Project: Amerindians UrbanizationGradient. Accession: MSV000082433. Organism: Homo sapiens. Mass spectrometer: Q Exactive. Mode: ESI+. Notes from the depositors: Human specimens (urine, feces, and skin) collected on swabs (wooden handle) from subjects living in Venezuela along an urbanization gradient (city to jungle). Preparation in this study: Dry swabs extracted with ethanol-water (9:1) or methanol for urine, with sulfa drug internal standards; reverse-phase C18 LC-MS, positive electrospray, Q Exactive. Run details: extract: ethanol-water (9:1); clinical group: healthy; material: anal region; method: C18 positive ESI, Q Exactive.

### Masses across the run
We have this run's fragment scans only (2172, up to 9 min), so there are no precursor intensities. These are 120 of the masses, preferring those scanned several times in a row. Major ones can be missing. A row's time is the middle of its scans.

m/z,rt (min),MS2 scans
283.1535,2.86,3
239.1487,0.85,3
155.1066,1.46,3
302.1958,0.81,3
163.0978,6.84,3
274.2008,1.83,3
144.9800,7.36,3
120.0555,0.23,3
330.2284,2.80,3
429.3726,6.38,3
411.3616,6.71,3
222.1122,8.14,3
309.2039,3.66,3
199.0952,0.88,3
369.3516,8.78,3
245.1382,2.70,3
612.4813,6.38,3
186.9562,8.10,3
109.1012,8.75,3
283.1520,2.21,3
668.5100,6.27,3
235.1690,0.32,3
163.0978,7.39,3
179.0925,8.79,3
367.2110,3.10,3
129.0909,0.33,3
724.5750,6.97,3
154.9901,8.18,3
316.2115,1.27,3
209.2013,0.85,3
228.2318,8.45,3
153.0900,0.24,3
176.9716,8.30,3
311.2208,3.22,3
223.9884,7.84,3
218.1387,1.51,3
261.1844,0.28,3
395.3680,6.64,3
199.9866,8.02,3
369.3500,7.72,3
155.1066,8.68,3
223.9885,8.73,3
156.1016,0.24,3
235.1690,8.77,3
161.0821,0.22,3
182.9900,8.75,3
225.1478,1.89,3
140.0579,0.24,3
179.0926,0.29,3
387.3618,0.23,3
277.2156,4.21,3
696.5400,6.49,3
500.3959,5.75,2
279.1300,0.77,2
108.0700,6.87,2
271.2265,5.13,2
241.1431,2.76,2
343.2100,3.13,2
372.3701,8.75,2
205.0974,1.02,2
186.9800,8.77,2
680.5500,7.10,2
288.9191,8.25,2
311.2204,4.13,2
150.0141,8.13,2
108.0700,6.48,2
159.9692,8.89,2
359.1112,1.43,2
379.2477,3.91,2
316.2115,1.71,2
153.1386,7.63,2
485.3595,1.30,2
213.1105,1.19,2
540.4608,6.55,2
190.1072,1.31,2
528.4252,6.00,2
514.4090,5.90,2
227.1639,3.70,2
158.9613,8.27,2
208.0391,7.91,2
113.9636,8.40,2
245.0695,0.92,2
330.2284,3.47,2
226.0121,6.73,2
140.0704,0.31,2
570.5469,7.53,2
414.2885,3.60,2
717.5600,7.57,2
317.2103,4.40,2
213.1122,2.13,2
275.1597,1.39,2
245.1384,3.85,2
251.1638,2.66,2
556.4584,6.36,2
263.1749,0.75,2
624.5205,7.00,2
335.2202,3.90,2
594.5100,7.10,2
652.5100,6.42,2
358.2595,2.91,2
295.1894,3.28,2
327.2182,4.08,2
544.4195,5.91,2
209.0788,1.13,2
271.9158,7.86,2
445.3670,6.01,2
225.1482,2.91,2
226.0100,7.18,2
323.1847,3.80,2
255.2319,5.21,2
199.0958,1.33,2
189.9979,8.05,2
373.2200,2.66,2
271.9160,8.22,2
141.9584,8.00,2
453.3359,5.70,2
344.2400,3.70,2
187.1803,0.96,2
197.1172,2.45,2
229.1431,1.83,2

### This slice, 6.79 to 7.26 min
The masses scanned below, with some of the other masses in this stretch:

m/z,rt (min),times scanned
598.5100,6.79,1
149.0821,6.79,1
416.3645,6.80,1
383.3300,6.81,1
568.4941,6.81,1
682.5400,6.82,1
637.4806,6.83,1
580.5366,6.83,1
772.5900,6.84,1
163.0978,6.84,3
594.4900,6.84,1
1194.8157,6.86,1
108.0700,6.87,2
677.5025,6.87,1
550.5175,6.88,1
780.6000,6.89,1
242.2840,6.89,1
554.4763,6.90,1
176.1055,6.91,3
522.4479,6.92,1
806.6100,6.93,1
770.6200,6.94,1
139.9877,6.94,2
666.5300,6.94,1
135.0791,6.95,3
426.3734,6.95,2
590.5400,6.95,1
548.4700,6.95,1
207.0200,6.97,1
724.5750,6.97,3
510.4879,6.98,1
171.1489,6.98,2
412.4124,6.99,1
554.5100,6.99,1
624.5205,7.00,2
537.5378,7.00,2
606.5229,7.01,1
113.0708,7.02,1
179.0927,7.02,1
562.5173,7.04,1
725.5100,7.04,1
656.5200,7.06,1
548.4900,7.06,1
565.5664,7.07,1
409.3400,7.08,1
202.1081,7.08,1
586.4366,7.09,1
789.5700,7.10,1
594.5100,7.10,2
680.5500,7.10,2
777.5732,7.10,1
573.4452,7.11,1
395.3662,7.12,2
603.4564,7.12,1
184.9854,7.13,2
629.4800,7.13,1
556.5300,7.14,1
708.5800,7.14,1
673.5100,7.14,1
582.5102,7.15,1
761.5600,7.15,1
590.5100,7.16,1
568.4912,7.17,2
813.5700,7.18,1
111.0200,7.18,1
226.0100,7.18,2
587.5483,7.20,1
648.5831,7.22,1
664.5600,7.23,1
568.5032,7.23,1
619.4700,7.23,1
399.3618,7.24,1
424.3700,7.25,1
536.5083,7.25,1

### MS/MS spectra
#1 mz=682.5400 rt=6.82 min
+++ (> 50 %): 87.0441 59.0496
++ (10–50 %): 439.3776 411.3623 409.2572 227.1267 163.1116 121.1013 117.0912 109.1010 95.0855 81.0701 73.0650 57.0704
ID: Candidate ion formulas, none certain: C43H72NO5+, score 0.71. If right, neutral C43H68O5, [M+NH4]+. If C43H72NO5+: peaks explained: 439.3776 C27H51O4+, 411.3623 C29H47O+, 227.1267 C12H19O4+, 163.1116 C11H15O+, 117.0912 C6H13O2+, 109.1010 C8H13+, 95.0855 C7H11+, 87.0441 C4H7O2+, 81.0701 C6H9+, 73.0650 C4H9O+, 59.0496 C3H7O+, 57.0704 C4H9+.

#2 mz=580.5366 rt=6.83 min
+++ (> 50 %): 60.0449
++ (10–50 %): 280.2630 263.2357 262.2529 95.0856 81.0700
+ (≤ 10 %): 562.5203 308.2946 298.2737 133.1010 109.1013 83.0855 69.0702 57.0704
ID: Small ions: 109.1013 C8H13+, 95.0856 C7H11+, 83.0855 C6H11+, 81.0700 C6H9+, 69.0702 C5H9+, 60.0449 C2H6NO+, 57.0704 C4H9+.

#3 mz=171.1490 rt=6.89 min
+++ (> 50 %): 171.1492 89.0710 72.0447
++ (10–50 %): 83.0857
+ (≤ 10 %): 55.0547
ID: C9H19N2O+; most likely C9H18N2O as [M+H]+. No structure assigned.
Fragment ions:
  55.0547 C4H7+
  72.0447 C3H6NO+ (loss of C6H13N)
  83.0857 C6H11+ (loss of C3H8N2O)
  89.0710 C3H9N2O+ (loss of C6H10)
  171.1492 C9H19N2O+ (precursor)
Structure candidates for C9H18N2O [M+H]+, most likely first:
  3-Cyclohexyl-1,1-dimethylurea, CN(C)C(=O)NC1CCCCC1, p=28%
  not listed, p=72%

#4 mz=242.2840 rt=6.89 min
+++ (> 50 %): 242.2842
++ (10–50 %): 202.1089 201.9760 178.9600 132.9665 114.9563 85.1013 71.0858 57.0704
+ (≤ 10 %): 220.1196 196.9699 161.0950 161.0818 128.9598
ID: Ion formula C16H36N+; adduct and structure open.

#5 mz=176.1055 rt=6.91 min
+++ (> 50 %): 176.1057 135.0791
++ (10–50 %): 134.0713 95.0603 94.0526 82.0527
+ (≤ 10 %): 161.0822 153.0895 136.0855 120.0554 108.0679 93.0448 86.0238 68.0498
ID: Tentative composition C9H15NNaO+. This ion alone may not settle the call.

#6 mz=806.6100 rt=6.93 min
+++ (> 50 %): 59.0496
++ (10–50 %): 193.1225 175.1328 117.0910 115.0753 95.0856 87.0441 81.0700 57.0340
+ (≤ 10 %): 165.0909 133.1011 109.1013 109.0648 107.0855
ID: Small ions: 109.1013 C8H13+, 107.0855 C8H11+, 95.0856 C7H11+, 87.0441 C4H7O2+, 81.0700 C6H9+, 59.0496 C3H7O+, 57.0340 C3H5O+.

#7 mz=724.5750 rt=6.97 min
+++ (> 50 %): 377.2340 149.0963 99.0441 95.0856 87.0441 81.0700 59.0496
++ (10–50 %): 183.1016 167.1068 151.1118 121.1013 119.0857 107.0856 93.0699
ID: Tentative composition C42H78NO8+. This scan alone may not settle the call.
Fragment ions:
  59.0496 C3H7O+
  81.0700 C6H9+
  87.0441 C4H7O2+
  93.0699 C7H9+
  95.0856 C7H11+
  99.0441 C5H7O2+
  107.0856 C8H11+
  119.0857 C9H11+
  149.0963 C10H13O+
  151.1118 C10H15O+
  167.1068 C10H15O2+
  183.1016 C10H15O3+
  377.2340 C22H33O5+

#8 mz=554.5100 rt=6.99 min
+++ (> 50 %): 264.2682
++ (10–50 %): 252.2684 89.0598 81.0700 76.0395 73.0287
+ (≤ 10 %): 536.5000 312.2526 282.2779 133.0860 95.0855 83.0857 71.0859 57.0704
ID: Small ions: 95.0855 C7H11+, 89.0598 C4H9O2+, 83.0857 C6H11+, 81.0700 C6H9+, 76.0395 C2H6NO2+, 73.0287 C3H5O2+, 71.0859 C5H11+, 57.0704 C4H9+.

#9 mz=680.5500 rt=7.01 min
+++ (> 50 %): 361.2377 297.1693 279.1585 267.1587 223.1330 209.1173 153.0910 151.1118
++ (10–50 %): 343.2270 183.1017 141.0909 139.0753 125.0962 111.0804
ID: Unassigned.

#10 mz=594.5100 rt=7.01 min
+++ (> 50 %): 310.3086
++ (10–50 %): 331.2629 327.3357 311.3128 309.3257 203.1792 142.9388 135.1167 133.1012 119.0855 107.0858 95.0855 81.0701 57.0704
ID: Tentative composition C36H68NO5+. This scan alone may not settle the call.
Fragment ions:
  57.0704 C4H9+
  81.0701 C6H9+
  95.0855 C7H11+
  107.0858 C8H11+
  119.0855 C9H11+
  135.1167 C10H15+
  203.1792 C15H23+

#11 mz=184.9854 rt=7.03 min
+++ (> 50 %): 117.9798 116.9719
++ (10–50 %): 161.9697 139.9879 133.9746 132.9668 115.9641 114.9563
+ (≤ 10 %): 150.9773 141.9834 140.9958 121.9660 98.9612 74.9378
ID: Reads as inorganic or metal-containing ion.

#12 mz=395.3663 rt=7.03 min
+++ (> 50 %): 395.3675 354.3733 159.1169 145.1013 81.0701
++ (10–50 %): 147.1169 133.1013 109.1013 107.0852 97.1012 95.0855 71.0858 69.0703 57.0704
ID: C29H47+; most likely C29H50O2 as [M+H-2H2O]+. No structure assigned. Class: Steroids and steroid derivatives.
Fragment ions:
  57.0704 C4H9+
  69.0703 C5H9+
  71.0858 C5H11+
  81.0701 C6H9+
  95.0855 C7H11+
  97.1012 C7H13+
  107.0852 C8H11+
  109.1013 C8H13+
  145.1013 C11H13+
  147.1169 C11H15+
  159.1169 C12H15+
  395.3675 C29H47+ (precursor)

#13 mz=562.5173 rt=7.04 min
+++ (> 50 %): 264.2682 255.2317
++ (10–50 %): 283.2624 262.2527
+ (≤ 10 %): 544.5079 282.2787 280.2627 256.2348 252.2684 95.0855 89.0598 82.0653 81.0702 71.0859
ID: [M+H]+ of Cer 36:3;O2, C36H67NO3 (rule-based lipid annotation). Sum composition; the individual chains are not resolved.
Fragment ions:
  71.0859 C5H11+
  81.0702 C6H9+
  82.0653 C5H8N+
  95.0855 C7H11+
  252.2684 C17H34N+
  255.2317 C16H31O2+
  262.2527 C18H32N+
  264.2682 C18H34N+
  280.2627 C18H34NO+
  282.2787 C18H36NO+
  283.2624 C18H35O2+
  544.5079 C36H66NO2+ (loss of H2O)

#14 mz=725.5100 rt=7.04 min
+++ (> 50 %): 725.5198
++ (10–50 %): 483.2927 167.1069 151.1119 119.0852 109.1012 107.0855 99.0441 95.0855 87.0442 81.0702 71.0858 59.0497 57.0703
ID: Small ions: 119.0852 C9H11+, 109.1012 C8H13+, 107.0855 C8H11+, 95.0855 C7H11+, 87.0442 C4H7O2+, 81.0702 C6H9+, 71.0858 C5H11+, 59.0497 C3H7O+, 57.0703 C4H9+.

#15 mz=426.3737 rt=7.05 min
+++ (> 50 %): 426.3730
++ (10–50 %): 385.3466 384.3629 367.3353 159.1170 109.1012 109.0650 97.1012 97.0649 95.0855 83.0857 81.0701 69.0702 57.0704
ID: Neutral losses: C2H2O to 384.3629. Candidate ion formulas, none certain: C29H48NO+, score 0.85. If right, neutral C29H47NO, [M+H]+. If C29H48NO+: assigned product ions: 385.3466 C27H45O+, 384.3629 C27H46N+, 367.3353 C27H43+, 159.1170 C12H15+, 109.1012 C8H13+, 109.0650 C7H9O+, 97.1012 C7H13+, 97.0649 C6H9O+, 95.0855 C7H11+, 83.0857 C6H11+, 81.0701 C6H9+, 69.0702 C5H9+, 57.0704 C4H9+. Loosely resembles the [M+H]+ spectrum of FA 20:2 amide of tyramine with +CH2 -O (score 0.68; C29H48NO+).

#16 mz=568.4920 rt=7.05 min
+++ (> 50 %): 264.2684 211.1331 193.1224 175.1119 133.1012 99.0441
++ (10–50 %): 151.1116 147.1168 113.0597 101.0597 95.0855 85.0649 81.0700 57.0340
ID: Candidate ion formulas, none certain: C34H66NO5+, score 0.84. If C34H66NO5+: assigned ions: 264.2684 C18H34N+, 211.1331 C12H19O3+, 193.1224 C12H17O2+, 175.1119 C12H15O+, 151.1116 C10H15O+, 147.1168 C11H15+, 113.0597 C6H9O2+, 101.0597 C5H9O2+, 99.0441 C5H7O2+, 95.0855 C7H11+, 85.0649 C5H9O+, 81.0700 C6H9+, 57.0340 C3H5O+.

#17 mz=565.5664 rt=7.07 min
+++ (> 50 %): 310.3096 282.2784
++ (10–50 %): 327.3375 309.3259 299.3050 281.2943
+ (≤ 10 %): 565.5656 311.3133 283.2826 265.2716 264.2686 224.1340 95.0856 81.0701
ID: Likely N-[2-(hexadecanoylamino)ethyl]octadecanamide, CCCCCCCCCCCCCCCCCC(=O)NCCNC(=O)CCCCCCCCCCCCCCC or a close isomer (C36H72N2O2, [M+H]+). Class: Fatty Acyls.
Fragment ions:
  81.0701 C6H9+
  264.2686 C18H34N+
  281.2943 C18H37N2+
  282.2784 C18H36NO+
  299.3050 C18H39N2O+
  309.3259 C20H41N2+
  310.3096 C20H40NO+
  327.3375 C20H43N2O+
  565.5656 C36H73N2O2+ (precursor)

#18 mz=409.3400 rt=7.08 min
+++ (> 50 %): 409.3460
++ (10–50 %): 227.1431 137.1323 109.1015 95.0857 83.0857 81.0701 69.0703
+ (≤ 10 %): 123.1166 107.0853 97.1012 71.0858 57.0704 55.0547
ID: Small ions: 137.1323 C10H17+, 123.1166 C9H15+, 109.1015 C8H13+, 107.0853 C8H11+, 97.1012 C7H13+, 95.0857 C7H11+, 83.0857 C6H11+, 81.0701 C6H9+, 71.0858 C5H11+, 69.0703 C5H9+, 57.0704 C4H9+, 55.0547 C4H7+. Candidate ion formulas, none certain: C24H45N2O3+, score 0.18.

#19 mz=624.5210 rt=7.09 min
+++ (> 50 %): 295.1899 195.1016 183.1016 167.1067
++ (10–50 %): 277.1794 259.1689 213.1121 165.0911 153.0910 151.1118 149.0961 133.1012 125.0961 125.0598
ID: Tentative composition C37H70NO6+.
Fragment ions:
  125.0598 C7H9O2+
  149.0961 C10H13O+
  151.1118 C10H15O+
  153.0910 C9H13O2+
  165.0911 C10H13O2+
  167.1067 C10H15O2+
  183.1016 C10H15O3+
  195.1016 C11H15O3+
  213.1121 C11H17O4+
  259.1689 C17H23O2+
  277.1794 C17H25O3+
  295.1899 C17H27O4+

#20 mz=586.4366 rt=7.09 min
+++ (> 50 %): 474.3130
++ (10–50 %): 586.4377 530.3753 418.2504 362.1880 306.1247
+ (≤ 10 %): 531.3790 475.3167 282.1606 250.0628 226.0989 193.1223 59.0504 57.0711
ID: C36H61NO3P+; most likely C36H60NO3P as [M+H]+. No structure assigned. Class: Benzene and substituted derivatives.
Fragment ions:
  306.1247 C16H21NO3P+
  362.1880 C20H29NO3P+
  418.2504 C24H37NO3P+
  474.3130 C28H45NO3P+
  530.3753 C32H53NO3P+ (loss of C4H8)
  586.4377 C36H61NO3P+ (precursor)
Structure candidates for C36H60NO3P [M+H]+, most likely first:
  CCCCN(CCCC)P(=O)(Oc1ccc(C(C)(C)C)cc1C(C)(C)C)Oc1ccc(C(C)(C)C)cc1C(C)(C)C (in silico), p=11%
  CC(C)(C)c1cc(C(C)(C)C)c(OP(N)(=O)Oc2c(C(C)(C)C)cc(C(C)(C)C)cc2C(C)(C)C)c(C(C)(C)C)c1 (in silico), p=3%
  not listed, p=86%

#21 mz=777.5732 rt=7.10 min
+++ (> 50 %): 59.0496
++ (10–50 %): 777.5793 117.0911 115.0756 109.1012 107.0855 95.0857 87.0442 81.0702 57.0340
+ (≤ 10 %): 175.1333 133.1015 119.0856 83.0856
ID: Tentative composition C44H83NaO7P+. This ion alone may not settle the call.
Fragment ions:
  57.0340 C3H5O+
  59.0496 C3H7O+
  81.0702 C6H9+
  83.0856 C6H11+
  87.0442 C4H7O2+
  95.0857 C7H11+
  107.0855 C8H11+
  109.1012 C8H13+
  115.0756 C6H11O2+
  117.0911 C6H13O2+
  119.0856 C9H11+
  175.1333 C9H19O3+
  777.5793 C44H83NaO7P+ (precursor)

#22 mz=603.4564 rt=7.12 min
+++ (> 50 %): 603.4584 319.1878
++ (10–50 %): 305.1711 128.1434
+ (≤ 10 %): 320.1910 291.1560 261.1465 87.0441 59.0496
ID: C35H64NaO6+; most likely C35H64O6 as [M+Na]+. No structure assigned. Class: Fatty Acyls.
Fragment ions:
  59.0496 C3H7O+
  87.0441 C4H7O2+
  261.1465 C14H22NaO3+
  291.1560 C15H24NaO4+
  305.1711 C16H26NaO4+
  319.1878 C17H28NaO4+
  603.4584 C35H64NaO6+ (precursor)

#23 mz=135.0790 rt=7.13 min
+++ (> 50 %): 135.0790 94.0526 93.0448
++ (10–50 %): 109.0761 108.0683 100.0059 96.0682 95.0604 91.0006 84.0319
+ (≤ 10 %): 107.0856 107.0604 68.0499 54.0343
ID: Neutral losses: HCN to 108.0683. Small ions: 107.0856 C8H11+, 95.0604 C5H7N2+, 93.0448 C5H5N2+, 68.0499 C4H6N+.

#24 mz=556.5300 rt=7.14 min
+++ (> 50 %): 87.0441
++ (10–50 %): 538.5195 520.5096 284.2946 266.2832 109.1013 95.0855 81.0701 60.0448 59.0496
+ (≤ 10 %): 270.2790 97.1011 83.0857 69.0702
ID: C34H70NO4+; most likely C34H69NO4 as [M+H]+. No structure assigned.
Fragment ions:
  59.0496 C3H7O+
  60.0448 C2H6NO+
  69.0702 C5H9+
  81.0701 C6H9+
  83.0857 C6H11+
  87.0441 C4H7O2+
  95.0855 C7H11+
  97.1011 C7H13+
  109.1013 C8H13+
  266.2832 C18H36N+
  270.2790 C17H36NO+
  284.2946 C18H38NO+
  520.5096 C34H66NO2+ (loss of 2 H2O)
  538.5195 C34H68NO3+ (loss of H2O)

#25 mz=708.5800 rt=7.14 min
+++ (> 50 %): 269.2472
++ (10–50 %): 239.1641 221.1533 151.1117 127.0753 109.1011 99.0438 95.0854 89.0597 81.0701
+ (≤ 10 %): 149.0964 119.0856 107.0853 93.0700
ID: Small ions: 149.0964 C10H13O+, 119.0856 C9H11+, 109.1011 C8H13+, 107.0853 C8H11+, 95.0854 C7H11+, 93.0700 C7H9+, 89.0597 C4H9O2+, 81.0701 C6H9+. Candidate ion formulas, none certain: C42H78NO7+, score 0.31.

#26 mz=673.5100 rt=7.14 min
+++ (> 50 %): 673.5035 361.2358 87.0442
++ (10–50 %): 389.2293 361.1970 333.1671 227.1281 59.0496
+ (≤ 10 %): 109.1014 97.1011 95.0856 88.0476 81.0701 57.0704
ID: Small ions: 109.1014 C8H13+, 97.1011 C7H13+, 95.0856 C7H11+, 87.0442 C4H7O2+, 81.0701 C6H9+, 59.0496 C3H7O+, 57.0704 C4H9+.

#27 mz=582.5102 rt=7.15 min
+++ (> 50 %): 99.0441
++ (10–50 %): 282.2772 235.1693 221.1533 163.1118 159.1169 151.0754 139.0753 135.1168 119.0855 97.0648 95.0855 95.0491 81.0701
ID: Candidate ion formulas, none certain: C35H68NO5+, score 0.81. If C35H68NO5+: assigned ions: 235.1693 C15H23O2+, 221.1533 C14H21O2+, 163.1118 C11H15O+, 159.1169 C12H15+, 151.0754 C9H11O2+, 139.0753 C8H11O2+, 135.1168 C10H15+, 119.0855 C9H11+, 99.0441 C5H7O2+, 97.0648 C6H9O+, 95.0855 C7H11+, 95.0491 C6H7O+, 81.0701 C6H9+.

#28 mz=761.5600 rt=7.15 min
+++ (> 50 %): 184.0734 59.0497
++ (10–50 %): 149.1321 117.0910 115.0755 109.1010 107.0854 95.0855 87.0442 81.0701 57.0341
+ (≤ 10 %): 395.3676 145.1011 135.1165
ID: Small ions: 149.1321 C11H17+, 145.1011 C11H13+, 135.1165 C10H15+, 115.0755 C6H11O2+, 109.1010 C8H13+, 107.0854 C8H11+, 95.0855 C7H11+, 87.0442 C4H7O2+, 81.0701 C6H9+, 59.0497 C3H7O+, 57.0341 C3H5O+.

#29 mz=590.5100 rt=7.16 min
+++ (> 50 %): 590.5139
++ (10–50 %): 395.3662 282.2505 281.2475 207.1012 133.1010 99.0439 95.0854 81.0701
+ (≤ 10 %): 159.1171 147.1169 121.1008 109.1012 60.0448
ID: Ion formula C35H69NNaO4+; adduct and structure open. This ion alone may not settle the call.
Fragment ions:
  60.0448 C2H6NO+
  81.0701 C6H9+
  95.0854 C7H11+
  99.0439 C5H7O2+
  109.1012 C8H13+
  147.1169 C11H15+
  159.1171 C12H15+
  281.2475 C18H33O2+
  590.5139 C35H69NNaO4+ (precursor)

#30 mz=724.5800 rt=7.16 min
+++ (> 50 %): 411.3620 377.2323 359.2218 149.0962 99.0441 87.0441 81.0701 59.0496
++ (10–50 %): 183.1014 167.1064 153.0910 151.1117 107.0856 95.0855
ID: Small ions: 107.0856 C8H11+, 95.0855 C7H11+, 87.0441 C4H7O2+, 81.0701 C6H9+, 59.0496 C3H7O+.

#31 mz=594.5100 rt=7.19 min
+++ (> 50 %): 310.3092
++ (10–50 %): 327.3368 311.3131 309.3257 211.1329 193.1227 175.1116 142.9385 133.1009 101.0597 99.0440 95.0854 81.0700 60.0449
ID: Tentative composition C36H68NO5+. This scan alone may not settle the call.
Fragment ions:
  81.0700 C6H9+
  95.0854 C7H11+
  99.0440 C5H7O2+
  101.0597 C5H9O2+
  175.1116 C12H15O+
  193.1227 C12H17O2+
  211.1329 C12H19O3+
  310.3092 C20H40NO+

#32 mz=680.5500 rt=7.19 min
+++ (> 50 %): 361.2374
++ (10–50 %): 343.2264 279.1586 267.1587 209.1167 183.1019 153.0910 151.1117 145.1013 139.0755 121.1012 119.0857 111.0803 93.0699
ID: Small ions: 145.1013 C11H13+, 119.0857 C9H11+, 93.0699 C7H9+.

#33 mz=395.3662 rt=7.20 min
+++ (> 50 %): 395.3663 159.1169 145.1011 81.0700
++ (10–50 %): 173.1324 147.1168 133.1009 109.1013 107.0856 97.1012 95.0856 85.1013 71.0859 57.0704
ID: C29H47+; most likely C29H50O2 as [M+H-2H2O]+. No structure assigned. Class: Steroids and steroid derivatives.
Fragment ions:
  57.0704 C4H9+
  71.0859 C5H11+
  81.0700 C6H9+
  85.1013 C6H13+
  95.0856 C7H11+
  97.1012 C7H13+
  107.0856 C8H11+
  109.1013 C8H13+
  145.1011 C11H13+
  147.1168 C11H15+
  159.1169 C12H15+
  173.1324 C13H17+
  395.3663 C29H47+ (precursor)

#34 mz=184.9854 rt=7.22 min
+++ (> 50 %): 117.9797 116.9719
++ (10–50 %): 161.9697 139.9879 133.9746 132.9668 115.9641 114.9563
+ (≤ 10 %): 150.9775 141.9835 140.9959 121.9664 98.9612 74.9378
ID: Reads as inorganic or metal-containing ion.

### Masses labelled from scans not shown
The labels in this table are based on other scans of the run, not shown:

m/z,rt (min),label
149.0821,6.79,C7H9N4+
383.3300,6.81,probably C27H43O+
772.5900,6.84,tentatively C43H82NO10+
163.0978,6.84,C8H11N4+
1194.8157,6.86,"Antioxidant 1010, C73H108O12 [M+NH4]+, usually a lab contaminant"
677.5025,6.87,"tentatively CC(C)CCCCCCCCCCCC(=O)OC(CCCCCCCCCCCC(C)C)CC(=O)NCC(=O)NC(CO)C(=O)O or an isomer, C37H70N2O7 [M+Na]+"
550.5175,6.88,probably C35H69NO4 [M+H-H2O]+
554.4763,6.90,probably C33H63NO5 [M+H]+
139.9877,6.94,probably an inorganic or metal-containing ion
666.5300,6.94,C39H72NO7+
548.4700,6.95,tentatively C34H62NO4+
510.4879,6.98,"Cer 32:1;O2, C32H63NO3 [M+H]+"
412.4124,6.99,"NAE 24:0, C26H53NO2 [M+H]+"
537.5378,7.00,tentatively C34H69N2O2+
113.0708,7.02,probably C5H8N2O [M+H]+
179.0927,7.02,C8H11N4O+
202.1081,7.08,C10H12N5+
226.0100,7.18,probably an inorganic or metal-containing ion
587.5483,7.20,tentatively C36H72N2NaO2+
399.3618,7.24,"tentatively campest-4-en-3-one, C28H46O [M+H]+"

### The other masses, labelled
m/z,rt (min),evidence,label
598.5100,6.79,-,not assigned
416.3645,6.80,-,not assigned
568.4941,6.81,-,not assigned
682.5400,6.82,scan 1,not assigned
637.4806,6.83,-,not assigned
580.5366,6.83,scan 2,not assigned
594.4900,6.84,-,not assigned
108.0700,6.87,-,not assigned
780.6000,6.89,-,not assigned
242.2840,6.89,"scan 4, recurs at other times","probably C16H36N+ (perhaps background, or a peak's tail)"
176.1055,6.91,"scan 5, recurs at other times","tentatively C9H15NNaO+ (perhaps background, or a peak's tail)"
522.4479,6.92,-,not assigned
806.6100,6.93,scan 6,not assigned
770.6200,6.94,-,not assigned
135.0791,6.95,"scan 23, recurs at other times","not assigned (perhaps background, or a peak's tail)"
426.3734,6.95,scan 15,not assigned
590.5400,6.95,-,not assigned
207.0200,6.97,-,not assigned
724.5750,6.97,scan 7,tentatively C42H78NO8+
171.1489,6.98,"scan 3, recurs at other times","probably C9H18N2O [M+H]+ (perhaps background, or a peak's tail)"
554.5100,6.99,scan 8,not assigned
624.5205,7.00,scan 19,tentatively C37H70NO6+
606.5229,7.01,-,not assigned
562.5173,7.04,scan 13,"Cer 36:3;O2, C36H67NO3 [M+H]+"
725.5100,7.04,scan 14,not assigned
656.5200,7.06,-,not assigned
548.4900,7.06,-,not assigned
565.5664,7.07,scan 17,"likely N-[2-(hexadecanoylamino)ethyl]octadecanamide or an isomer, C36H72N2O2 [M+H]+, usually a lab contaminant"
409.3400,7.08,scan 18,not assigned
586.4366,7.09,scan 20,probably C36H60NO3P [M+H]+
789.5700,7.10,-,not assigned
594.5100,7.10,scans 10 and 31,tentatively C36H68NO5+
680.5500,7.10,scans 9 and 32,not assigned
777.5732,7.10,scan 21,tentatively C44H83NaO7P+
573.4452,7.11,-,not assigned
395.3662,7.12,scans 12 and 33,probably C29H50O2 [M+H-2H2O]+
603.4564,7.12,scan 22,probably C35H64O6 [M+Na]+
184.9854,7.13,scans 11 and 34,probably an inorganic or metal-containing ion
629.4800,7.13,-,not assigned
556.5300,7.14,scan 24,probably C34H69NO4 [M+H]+
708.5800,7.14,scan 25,not assigned
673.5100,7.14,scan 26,not assigned
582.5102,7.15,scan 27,not assigned
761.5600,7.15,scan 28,not assigned
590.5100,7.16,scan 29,probably C35H69NNaO4+
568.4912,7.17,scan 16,not assigned
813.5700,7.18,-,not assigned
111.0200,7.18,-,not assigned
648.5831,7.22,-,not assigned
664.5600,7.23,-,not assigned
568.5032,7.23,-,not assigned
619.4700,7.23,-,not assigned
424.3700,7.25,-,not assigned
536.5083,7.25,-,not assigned